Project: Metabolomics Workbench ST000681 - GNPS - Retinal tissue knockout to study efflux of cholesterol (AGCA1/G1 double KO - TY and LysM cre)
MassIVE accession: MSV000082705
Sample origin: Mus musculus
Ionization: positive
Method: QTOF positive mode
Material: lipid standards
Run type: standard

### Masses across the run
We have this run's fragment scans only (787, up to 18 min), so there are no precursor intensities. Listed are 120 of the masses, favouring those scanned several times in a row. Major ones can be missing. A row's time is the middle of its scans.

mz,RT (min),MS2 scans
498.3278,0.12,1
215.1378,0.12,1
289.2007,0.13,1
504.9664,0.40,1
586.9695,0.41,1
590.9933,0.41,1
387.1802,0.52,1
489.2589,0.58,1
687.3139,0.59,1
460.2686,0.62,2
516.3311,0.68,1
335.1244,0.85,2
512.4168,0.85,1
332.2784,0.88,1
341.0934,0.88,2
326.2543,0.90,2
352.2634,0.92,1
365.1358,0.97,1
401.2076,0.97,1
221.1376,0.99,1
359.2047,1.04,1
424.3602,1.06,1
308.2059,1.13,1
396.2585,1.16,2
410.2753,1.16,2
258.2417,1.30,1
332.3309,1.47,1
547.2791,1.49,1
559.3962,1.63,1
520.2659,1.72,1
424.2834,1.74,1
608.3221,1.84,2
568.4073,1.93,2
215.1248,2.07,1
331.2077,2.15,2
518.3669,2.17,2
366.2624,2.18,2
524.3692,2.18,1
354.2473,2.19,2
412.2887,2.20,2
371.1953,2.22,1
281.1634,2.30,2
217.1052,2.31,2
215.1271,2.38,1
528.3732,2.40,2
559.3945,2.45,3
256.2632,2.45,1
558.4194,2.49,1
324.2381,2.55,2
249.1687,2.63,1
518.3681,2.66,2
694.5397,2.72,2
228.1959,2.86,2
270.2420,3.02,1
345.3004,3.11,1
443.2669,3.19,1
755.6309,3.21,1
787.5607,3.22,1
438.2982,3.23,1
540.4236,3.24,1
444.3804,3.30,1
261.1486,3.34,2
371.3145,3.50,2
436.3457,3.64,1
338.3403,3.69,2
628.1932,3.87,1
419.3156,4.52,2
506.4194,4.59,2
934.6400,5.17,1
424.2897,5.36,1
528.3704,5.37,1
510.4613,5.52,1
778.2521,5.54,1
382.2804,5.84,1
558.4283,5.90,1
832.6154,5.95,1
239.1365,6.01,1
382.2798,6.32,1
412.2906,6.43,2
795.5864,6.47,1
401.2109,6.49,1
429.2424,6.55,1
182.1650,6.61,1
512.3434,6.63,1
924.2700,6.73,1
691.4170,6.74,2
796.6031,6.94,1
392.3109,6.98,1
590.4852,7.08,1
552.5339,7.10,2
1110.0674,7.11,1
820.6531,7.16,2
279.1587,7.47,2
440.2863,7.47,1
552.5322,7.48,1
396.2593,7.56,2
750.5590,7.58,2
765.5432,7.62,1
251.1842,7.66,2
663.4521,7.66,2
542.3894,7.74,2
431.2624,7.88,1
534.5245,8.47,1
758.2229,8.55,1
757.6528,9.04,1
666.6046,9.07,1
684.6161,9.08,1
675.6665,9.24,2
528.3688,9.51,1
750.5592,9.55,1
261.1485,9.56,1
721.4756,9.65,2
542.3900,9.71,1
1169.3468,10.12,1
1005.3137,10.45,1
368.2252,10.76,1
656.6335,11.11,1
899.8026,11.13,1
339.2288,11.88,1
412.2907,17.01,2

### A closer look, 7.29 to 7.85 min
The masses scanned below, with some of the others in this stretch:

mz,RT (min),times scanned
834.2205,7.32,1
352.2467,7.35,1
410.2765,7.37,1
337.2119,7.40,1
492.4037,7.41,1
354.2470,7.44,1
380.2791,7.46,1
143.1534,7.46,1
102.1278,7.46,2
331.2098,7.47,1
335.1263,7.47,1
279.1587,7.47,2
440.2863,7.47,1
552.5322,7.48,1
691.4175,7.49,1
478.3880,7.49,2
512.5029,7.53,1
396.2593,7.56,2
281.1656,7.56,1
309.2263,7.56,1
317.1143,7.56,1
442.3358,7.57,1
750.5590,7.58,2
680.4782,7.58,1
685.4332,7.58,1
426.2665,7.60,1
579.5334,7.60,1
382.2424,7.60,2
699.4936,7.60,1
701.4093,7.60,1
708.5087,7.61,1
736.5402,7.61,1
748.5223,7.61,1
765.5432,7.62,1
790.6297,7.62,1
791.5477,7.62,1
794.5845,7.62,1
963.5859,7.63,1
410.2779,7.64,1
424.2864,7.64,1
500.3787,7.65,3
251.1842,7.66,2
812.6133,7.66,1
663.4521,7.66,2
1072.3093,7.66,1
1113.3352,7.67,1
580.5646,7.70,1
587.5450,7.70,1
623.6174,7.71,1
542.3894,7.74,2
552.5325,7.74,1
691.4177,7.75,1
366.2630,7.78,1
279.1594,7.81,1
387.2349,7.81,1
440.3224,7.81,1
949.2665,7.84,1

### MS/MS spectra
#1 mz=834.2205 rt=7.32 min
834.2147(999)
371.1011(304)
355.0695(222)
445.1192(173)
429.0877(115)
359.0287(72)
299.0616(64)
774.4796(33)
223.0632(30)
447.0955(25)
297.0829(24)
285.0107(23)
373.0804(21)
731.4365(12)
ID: Likely siloxane background ion. Estimated probability 0.95.

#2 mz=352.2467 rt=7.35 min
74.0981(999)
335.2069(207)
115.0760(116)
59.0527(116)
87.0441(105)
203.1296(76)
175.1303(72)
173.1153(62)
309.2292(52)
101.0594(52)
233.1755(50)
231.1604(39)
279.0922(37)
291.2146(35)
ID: Best ion formula, uncertain: C20H34NO4+. This spectrum alone may not be enough to confirm it.

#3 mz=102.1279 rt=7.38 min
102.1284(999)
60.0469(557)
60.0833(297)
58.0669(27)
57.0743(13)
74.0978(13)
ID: Best ion formula, uncertain: C6H16N+.

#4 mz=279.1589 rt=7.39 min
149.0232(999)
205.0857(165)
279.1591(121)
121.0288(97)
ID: Assigned ions: 205.0857 C12H13O3+, 149.0232 C8H5O3+. [M+H]+ of C16H22O4; a weak lead is Dibutyl phthalate, CCCCOC(=O)c1ccccc1C(=O)OCCCC or something close to it. Estimated probability 0.52. Class: Benzene and substituted derivatives.

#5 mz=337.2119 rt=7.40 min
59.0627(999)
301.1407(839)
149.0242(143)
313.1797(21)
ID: Likely metal adduct ion. Estimated probability 0.54.

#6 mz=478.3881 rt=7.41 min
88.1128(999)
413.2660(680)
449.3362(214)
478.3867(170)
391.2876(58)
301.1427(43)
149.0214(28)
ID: Best ion formula, uncertain: C29H52NO4+. A better scan would help confirm this. Estimated probability 0.80.

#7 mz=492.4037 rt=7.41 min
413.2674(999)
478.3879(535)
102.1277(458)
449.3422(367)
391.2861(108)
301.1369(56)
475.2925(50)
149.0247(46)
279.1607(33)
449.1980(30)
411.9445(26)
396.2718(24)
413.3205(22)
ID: Best ion formula, uncertain: C30H54NO4+. This spectrum alone may not be enough to confirm it. Much of the strong signal is not assigned to this ion.

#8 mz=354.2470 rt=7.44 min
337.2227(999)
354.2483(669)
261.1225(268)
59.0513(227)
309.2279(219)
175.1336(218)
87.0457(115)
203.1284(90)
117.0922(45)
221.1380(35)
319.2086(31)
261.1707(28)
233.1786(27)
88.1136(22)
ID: Ion C16H36NO7+, likely [M+NH4]+ of C16H32O7; structure open. Estimated probability 0.90.
Chance of each structure for C16H32O7 [M+NH4]+: CC(O)COC(C)COC(C)COC(C)COC(C)COC=O (in silico) (9%) | O=COCCCOCCCOCCCOCCCOCCCO (in silico) (5%) | not listed (86%)

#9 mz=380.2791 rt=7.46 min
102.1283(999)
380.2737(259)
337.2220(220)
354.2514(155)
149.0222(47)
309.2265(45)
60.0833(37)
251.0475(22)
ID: Best ion formula, uncertain: C22H38NO4+. A better scan would help confirm this. Estimated probability 0.73.

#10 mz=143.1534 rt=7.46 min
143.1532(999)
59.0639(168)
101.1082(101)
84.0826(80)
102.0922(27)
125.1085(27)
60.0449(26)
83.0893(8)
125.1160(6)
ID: Fragments with one fitting formula: 101.1082 C5H13N2+.

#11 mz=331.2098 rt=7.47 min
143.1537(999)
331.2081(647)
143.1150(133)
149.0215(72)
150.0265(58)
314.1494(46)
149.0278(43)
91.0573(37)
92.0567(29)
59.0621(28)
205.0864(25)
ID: The ion is C15H32NaO6+. Another ion of the same compound would help confirm this. Much of the strong signal is not assigned to this ion.

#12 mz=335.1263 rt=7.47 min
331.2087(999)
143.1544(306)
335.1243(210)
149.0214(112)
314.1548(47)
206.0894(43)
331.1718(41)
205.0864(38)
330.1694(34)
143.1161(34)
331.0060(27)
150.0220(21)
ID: The ion is C19H20NaO4+. Another ion of the same compound would help confirm this. Much of the strong signal is not assigned to this ion.

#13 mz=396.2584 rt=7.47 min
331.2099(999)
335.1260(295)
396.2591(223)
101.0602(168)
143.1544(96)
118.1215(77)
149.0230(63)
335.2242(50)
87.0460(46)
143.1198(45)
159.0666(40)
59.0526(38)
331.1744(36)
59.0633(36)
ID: Fragments with one fitting formula: 143.1544 C8H19N2+, 118.1215 C6H16NO+.

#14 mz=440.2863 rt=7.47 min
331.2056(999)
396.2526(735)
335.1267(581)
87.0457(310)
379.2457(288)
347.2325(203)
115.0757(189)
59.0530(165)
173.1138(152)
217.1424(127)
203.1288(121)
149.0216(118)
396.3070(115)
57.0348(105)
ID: Fragments with one fitting formula: 57.0348 C3H5O+.

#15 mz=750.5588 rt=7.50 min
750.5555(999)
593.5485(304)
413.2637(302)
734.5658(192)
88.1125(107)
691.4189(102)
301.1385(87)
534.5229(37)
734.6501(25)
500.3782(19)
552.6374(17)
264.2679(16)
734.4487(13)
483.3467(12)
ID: Fragments with one fitting formula: 88.1125 C5H14N+. Tentative formulas, best first: C40H81NO9P+ 0.14.

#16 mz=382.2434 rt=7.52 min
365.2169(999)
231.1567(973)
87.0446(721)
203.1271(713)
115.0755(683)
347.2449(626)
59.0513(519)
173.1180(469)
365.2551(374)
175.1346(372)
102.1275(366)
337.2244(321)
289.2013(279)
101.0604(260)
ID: Losses from the precursor: NH3 to 365.2169. Fragments with one fitting formula: 102.1275 C6H16N+, 87.0446 C4H7O2+.

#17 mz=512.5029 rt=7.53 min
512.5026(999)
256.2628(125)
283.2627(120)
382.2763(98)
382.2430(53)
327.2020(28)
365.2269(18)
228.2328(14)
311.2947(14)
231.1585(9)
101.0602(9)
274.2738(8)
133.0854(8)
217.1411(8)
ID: Assigned product ions: 283.2627 C18H35O2+, 256.2628 C16H34NO+, 228.2328 C14H30NO+. Best ion formula, uncertain: C32H66NO3+. May be an in-source fragment. Estimated probability 0.79.

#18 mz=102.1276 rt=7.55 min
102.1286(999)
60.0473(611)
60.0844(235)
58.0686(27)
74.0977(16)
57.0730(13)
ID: Best ion formula, uncertain: C6H16N+.

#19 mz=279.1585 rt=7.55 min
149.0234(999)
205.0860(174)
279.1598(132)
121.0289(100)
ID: Fragment formulas: 205.0860 C12H13O3+, 149.0234 C8H5O3+. [M+H]+ of C16H22O4; a weak lead is Dibutyl phthalate, CCCCOC(=O)c1ccccc1C(=O)OCCCC or something close to it. Estimated probability 0.52. Class: Benzene and substituted derivatives.

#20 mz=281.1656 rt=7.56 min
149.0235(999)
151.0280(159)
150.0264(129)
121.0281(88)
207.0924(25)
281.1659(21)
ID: Ion C16H23O4+, likely [M+H]+ of C16H22O4; structure open. The selected precursor is its M+2 isotope peak. Estimated probability 0.80.

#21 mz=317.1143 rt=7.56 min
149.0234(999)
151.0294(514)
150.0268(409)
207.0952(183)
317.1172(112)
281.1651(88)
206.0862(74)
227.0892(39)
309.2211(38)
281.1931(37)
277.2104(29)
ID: [M+K]+ of C16H22O4; probably Dibutyl phthalate, CCCCOC(=O)c1ccccc1C(=O)OCCCC or a near isomer.

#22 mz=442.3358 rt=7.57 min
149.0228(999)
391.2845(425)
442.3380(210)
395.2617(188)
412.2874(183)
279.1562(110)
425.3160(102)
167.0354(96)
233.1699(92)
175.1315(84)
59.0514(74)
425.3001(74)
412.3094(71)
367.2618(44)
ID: Best ion formula, uncertain: C21H48NO8+. A better scan would help confirm this.

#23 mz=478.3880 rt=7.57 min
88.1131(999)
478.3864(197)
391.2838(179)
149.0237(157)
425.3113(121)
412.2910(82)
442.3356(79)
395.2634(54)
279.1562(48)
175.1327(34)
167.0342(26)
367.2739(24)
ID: Best ion formula, uncertain: C29H52NO4+. Estimated probability 0.83.

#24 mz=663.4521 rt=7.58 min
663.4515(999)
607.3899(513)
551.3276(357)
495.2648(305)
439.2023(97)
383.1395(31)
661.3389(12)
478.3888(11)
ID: The precursor loses C4H8 (butene) to 607.3899. [M+H]+ of Tris(2,4-di-tert-butylphenyl)phosphate (C42H63O4P); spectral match. CC(C)(C)c1cc(C(C)(C)C)ccc1OP(=O)(Oc1ccc(C(C)(C)C)cc1C(C)(C)C)Oc1ccc(C(C)(C)C)cc1C(C)(C)C. Compound class: Organic acids and derivatives / Organic phosphoric acids and derivatives.

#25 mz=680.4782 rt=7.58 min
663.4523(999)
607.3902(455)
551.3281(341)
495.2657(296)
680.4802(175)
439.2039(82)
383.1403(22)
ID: Appears at about the same time as scan 24, and the two masses fit one molecule, C42H63O4P, as [M+H]+ there and [M+NH4]+ here. Losses from the precursor: NH3 to 663.4523. Fragments: 663.4523 C42H64O4P+, 607.3902 C38H56O4P+, 551.3281 C34H48O4P+, 495.2657 C30H40O4P+. [M+NH4]+ of C42H63O4P, probably Tris(2,4-di-tert-butylphenyl)phosphate, CC(C)(C)c1ccc(OP(=O)(Oc2ccc(C(C)(C)C)cc2C(C)(C)C)Oc2ccc(C(C)(C)C)cc2C(C)(C)C)c(C(C)(C)C)c1. Estimated probability 0.73. Class: Organic phosphoric acids and derivatives.
Chance of each structure for C42H63O4P [M+NH4]+: Tris(2,4-di-tert-butylphenyl)phosphate, CC(C)(C)c1ccc(OP(=O)(Oc2ccc(C(C)(C)C)cc2C(C)(C)C)Oc2ccc(C(C)(C)C)cc2C(C)(C)C)c(C(C)(C)C)c1 (73%) | tris(3,5-ditert-butylphenyl) phosphate, CC(C)(C)c1cc(OP(=O)(Oc2cc(C(C)(C)C)cc(C(C)(C)C)c2)Oc2cc(C(C)(C)C)cc(C(C)(C)C)c2)cc(C(C)(C)C)c1 (4%) | not listed (23%)

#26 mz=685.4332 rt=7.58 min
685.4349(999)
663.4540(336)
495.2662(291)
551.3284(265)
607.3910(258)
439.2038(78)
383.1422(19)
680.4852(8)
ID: Appears at about the same time as scan 24, and the two masses fit one molecule, C42H63O4P, as [M+H]+ there and [M+Na]+ here. [M+Na]+ of C42H63O4P; best candidate, uncertain: Tris(2,4-di-tert-butylphenyl)phosphate, CC(C)(C)c1ccc(OP(=O)(Oc2ccc(C(C)(C)C)cc2C(C)(C)C)Oc2ccc(C(C)(C)C)cc2C(C)(C)C)c(C(C)(C)C)c1. Estimated probability 0.63. Class: Organic phosphoric acids and derivatives.
Chance of each structure for C42H63O4P [M+Na]+: Tris(2,4-di-tert-butylphenyl)phosphate, CC(C)(C)c1ccc(OP(=O)(Oc2ccc(C(C)(C)C)cc2C(C)(C)C)Oc2ccc(C(C)(C)C)cc2C(C)(C)C)c(C(C)(C)C)c1 (63%) | tris(3,5-ditert-butylphenyl) phosphate, CC(C)(C)c1cc(OP(=O)(Oc2cc(C(C)(C)C)cc(C(C)(C)C)c2)Oc2cc(C(C)(C)C)cc(C(C)(C)C)c2)cc(C(C)(C)C)c1 (5%) | not listed (32%)

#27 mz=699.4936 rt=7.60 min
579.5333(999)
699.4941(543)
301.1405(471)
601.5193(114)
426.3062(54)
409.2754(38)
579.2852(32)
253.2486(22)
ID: Losses from the precursor: H3PO4 to 601.5193. Fragment formulas: 601.5193 C37H70NaO4+, 579.5333 C35H72NaO4+. Ion C37H73NaO8P+, likely [M+Na]+ of C37H73O8P; structure open. Estimated probability 0.86. Class: Glycerophospholipids.

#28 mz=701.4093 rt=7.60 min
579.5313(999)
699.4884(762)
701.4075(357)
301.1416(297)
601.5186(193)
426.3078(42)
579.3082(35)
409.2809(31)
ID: Comes out with scan 24, and together they fit one molecule, C42H63O4P, as [M+H]+ there and [M+K]+ here. The ion is then C42H63KO4P+.

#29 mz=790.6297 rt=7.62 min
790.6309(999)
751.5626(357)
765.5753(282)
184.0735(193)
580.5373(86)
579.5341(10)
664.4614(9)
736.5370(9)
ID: phosphatidylcholine; PC 36:0; C44H88NO8P; [M+H]+.

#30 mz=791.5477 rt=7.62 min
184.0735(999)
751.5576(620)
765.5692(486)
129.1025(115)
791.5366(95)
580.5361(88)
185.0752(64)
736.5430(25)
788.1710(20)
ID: Tentatively the lipid PS 35:2 (C41H76NO10P, [M+NH4]+). A better scan would help confirm this. Estimated probability 0.60.

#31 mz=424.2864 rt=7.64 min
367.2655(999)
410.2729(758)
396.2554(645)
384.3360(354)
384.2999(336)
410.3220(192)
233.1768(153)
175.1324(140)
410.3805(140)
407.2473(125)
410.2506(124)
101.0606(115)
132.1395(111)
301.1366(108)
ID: Losses from the precursor: C2H4 to 396.2554. Fragments with one fitting formula: 132.1395 C7H18NO+, 101.0606 C5H9O2+.

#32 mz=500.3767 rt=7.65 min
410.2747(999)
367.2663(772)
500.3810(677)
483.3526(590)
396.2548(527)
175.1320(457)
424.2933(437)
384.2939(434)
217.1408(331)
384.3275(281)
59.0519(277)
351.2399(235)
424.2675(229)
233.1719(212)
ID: Losses from the precursor: NH3 to 483.3526.

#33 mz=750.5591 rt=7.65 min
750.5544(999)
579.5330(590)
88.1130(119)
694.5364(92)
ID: Fragments with one fitting formula: 88.1130 C5H14N+. Tentative formulas, best first: C40H81NO9P+ 0.12.

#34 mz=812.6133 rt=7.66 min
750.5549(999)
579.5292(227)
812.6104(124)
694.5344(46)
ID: Elutes with scan 29, and the two masses fit one molecule, C44H88NO8P, as [M+H]+ there and [M+Na]+ here. That would make the ion C44H88NNaO8P+.

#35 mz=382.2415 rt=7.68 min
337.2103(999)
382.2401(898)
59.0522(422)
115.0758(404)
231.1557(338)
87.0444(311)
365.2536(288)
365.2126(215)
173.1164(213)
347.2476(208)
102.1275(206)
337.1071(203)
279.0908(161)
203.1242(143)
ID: Losses from the precursor: NH3 to 365.2126. Fragments with one fitting formula: 102.1275 C6H16N+, 87.0444 C4H7O2+.

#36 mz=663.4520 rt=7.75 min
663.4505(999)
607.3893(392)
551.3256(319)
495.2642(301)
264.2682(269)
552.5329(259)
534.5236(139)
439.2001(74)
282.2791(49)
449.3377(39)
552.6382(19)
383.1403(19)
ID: Losses from the precursor: C4H8 to 607.3893. Assigned product ions: 607.3893 C38H56O4P+, 551.3256 C34H48O4P+, 495.2642 C30H40O4P+, 439.2001 C26H32O4P+. [M+H]+ of C42H63O4P; probably Tris(2,4-di-tert-butylphenyl)phosphate, CC(C)(C)c1ccc(OP(=O)(Oc2ccc(C(C)(C)C)cc2C(C)(C)C)Oc2ccc(C(C)(C)C)cc2C(C)(C)C)c(C(C)(C)C)c1 or a near isomer. Estimated probability 0.89. Class: Organic phosphoric acids and derivatives.
Chance of each structure for C42H63O4P [M+H]+: Tris(2,4-di-tert-butylphenyl)phosphate, CC(C)(C)c1ccc(OP(=O)(Oc2ccc(C(C)(C)C)cc2C(C)(C)C)Oc2ccc(C(C)(C)C)cc2C(C)(C)C)c(C(C)(C)C)c1 (44%) | not listed (56%)

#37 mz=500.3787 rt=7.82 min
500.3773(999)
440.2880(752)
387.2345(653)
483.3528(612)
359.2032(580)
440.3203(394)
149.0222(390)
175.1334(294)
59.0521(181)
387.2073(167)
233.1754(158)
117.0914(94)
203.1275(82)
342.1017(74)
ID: Losses from the precursor: NH3 to 483.3528. Best ion formula, uncertain: C24H54NO9+. This spectrum alone may not be enough to confirm it.

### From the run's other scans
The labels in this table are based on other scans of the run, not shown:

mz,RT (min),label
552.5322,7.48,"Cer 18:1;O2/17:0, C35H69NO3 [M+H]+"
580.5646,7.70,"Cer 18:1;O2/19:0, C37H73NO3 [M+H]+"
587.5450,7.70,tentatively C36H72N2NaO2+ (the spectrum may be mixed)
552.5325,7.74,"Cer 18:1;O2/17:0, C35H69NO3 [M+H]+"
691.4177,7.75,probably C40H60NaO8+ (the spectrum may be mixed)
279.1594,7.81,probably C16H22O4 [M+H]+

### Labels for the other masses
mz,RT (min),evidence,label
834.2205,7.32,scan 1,probably a siloxane background ion
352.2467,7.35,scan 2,tentatively C20H34NO4+
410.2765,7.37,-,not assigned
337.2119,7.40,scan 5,probably a metal adduct ion
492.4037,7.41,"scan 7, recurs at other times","tentatively C30H54NO4+ (the spectrum may be mixed) (perhaps background, or a peak's tail)"
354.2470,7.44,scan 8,probably C16H32O7 [M+NH4]+
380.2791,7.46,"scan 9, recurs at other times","tentatively C22H38NO4+ (perhaps background, or a peak's tail)"
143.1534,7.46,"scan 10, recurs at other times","not assigned (perhaps background, or a peak's tail)"
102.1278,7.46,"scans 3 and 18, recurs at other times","tentatively C6H16N+ (perhaps background, or a peak's tail)"
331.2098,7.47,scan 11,probably C15H32NaO6+ (the spectrum may be mixed)
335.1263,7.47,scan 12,probably C19H20NaO4+ (the spectrum may be mixed)
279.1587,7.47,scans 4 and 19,"tentatively Dibutyl phthalate or an isomer, C16H22O4 [M+H]+, usually a lab contaminant"
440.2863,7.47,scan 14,not assigned
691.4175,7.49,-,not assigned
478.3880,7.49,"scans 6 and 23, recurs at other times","tentatively C29H52NO4+ (perhaps background, or a peak's tail)"
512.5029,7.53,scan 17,tentatively C32H66NO3+
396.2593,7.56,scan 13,not assigned
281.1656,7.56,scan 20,perhaps an isotope peak of C16H23O4+
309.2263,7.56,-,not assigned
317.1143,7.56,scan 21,"likely Dibutyl phthalate or an isomer, C16H22O4 [M+K]+, usually a lab contaminant"
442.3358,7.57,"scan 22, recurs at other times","tentatively C21H48NO8+ (perhaps background, or a peak's tail)"
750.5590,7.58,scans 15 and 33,not assigned
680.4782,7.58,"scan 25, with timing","probably [M+NH4]+ of the molecule that gives 663.4521 (putatively Tris(2,4-di-tert-butylphenyl)phosphate), usually a lab contaminant"
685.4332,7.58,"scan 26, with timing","probably [M+Na]+ of the molecule that gives 663.4521 (putatively Tris(2,4-di-tert-butylphenyl)phosphate), usually a lab contaminant"
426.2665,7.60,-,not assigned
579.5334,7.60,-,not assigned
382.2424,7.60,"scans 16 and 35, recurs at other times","not assigned (perhaps background, or a peak's tail)"
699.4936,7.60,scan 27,probably C37H73O8P [M+Na]+
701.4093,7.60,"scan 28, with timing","probably [M+K]+ of the molecule that gives 663.4521 (putatively Tris(2,4-di-tert-butylphenyl)phosphate), usually a lab contaminant"
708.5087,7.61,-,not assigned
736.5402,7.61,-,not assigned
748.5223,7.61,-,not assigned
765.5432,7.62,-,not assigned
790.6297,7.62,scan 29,"PC 36:0, C44H88NO8P [M+H]+"
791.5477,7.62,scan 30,"tentatively PS 35:2, C41H76NO10P [M+NH4]+"
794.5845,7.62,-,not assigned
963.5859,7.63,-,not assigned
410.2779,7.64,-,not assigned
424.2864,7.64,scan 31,not assigned
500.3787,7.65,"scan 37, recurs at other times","tentatively C24H54NO9+ (perhaps background, or a peak's tail)"
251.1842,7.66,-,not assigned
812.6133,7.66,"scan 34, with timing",probably [M+Na]+ of the molecule that gives 790.6297 (PC 36:0)
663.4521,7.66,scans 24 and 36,"putatively Tris(2,4-di-tert-butylphenyl)phosphate, C42H63O4P [M+H]+, usually a lab contaminant"
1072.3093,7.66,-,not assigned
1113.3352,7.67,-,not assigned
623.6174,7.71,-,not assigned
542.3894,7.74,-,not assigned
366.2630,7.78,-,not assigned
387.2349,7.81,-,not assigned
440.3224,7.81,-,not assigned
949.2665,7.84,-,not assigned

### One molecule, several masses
- At 7.62 min, 2 masses probably come from one molecule, PC 36:0 (C44H88NO8P): 790.6297 [M+H]+ and 812.6133 [M+Na]+.
- At 7.66 min, 4 masses probably come from one molecule, putatively Tris(2,4-di-tert-butylphenyl)phosphate (C42H63O4P), usually a lab contaminant: 663.4521 [M+H]+, 685.4332 [M+Na]+, 680.4782 [M+NH4]+ and 701.4093 [M+K]+.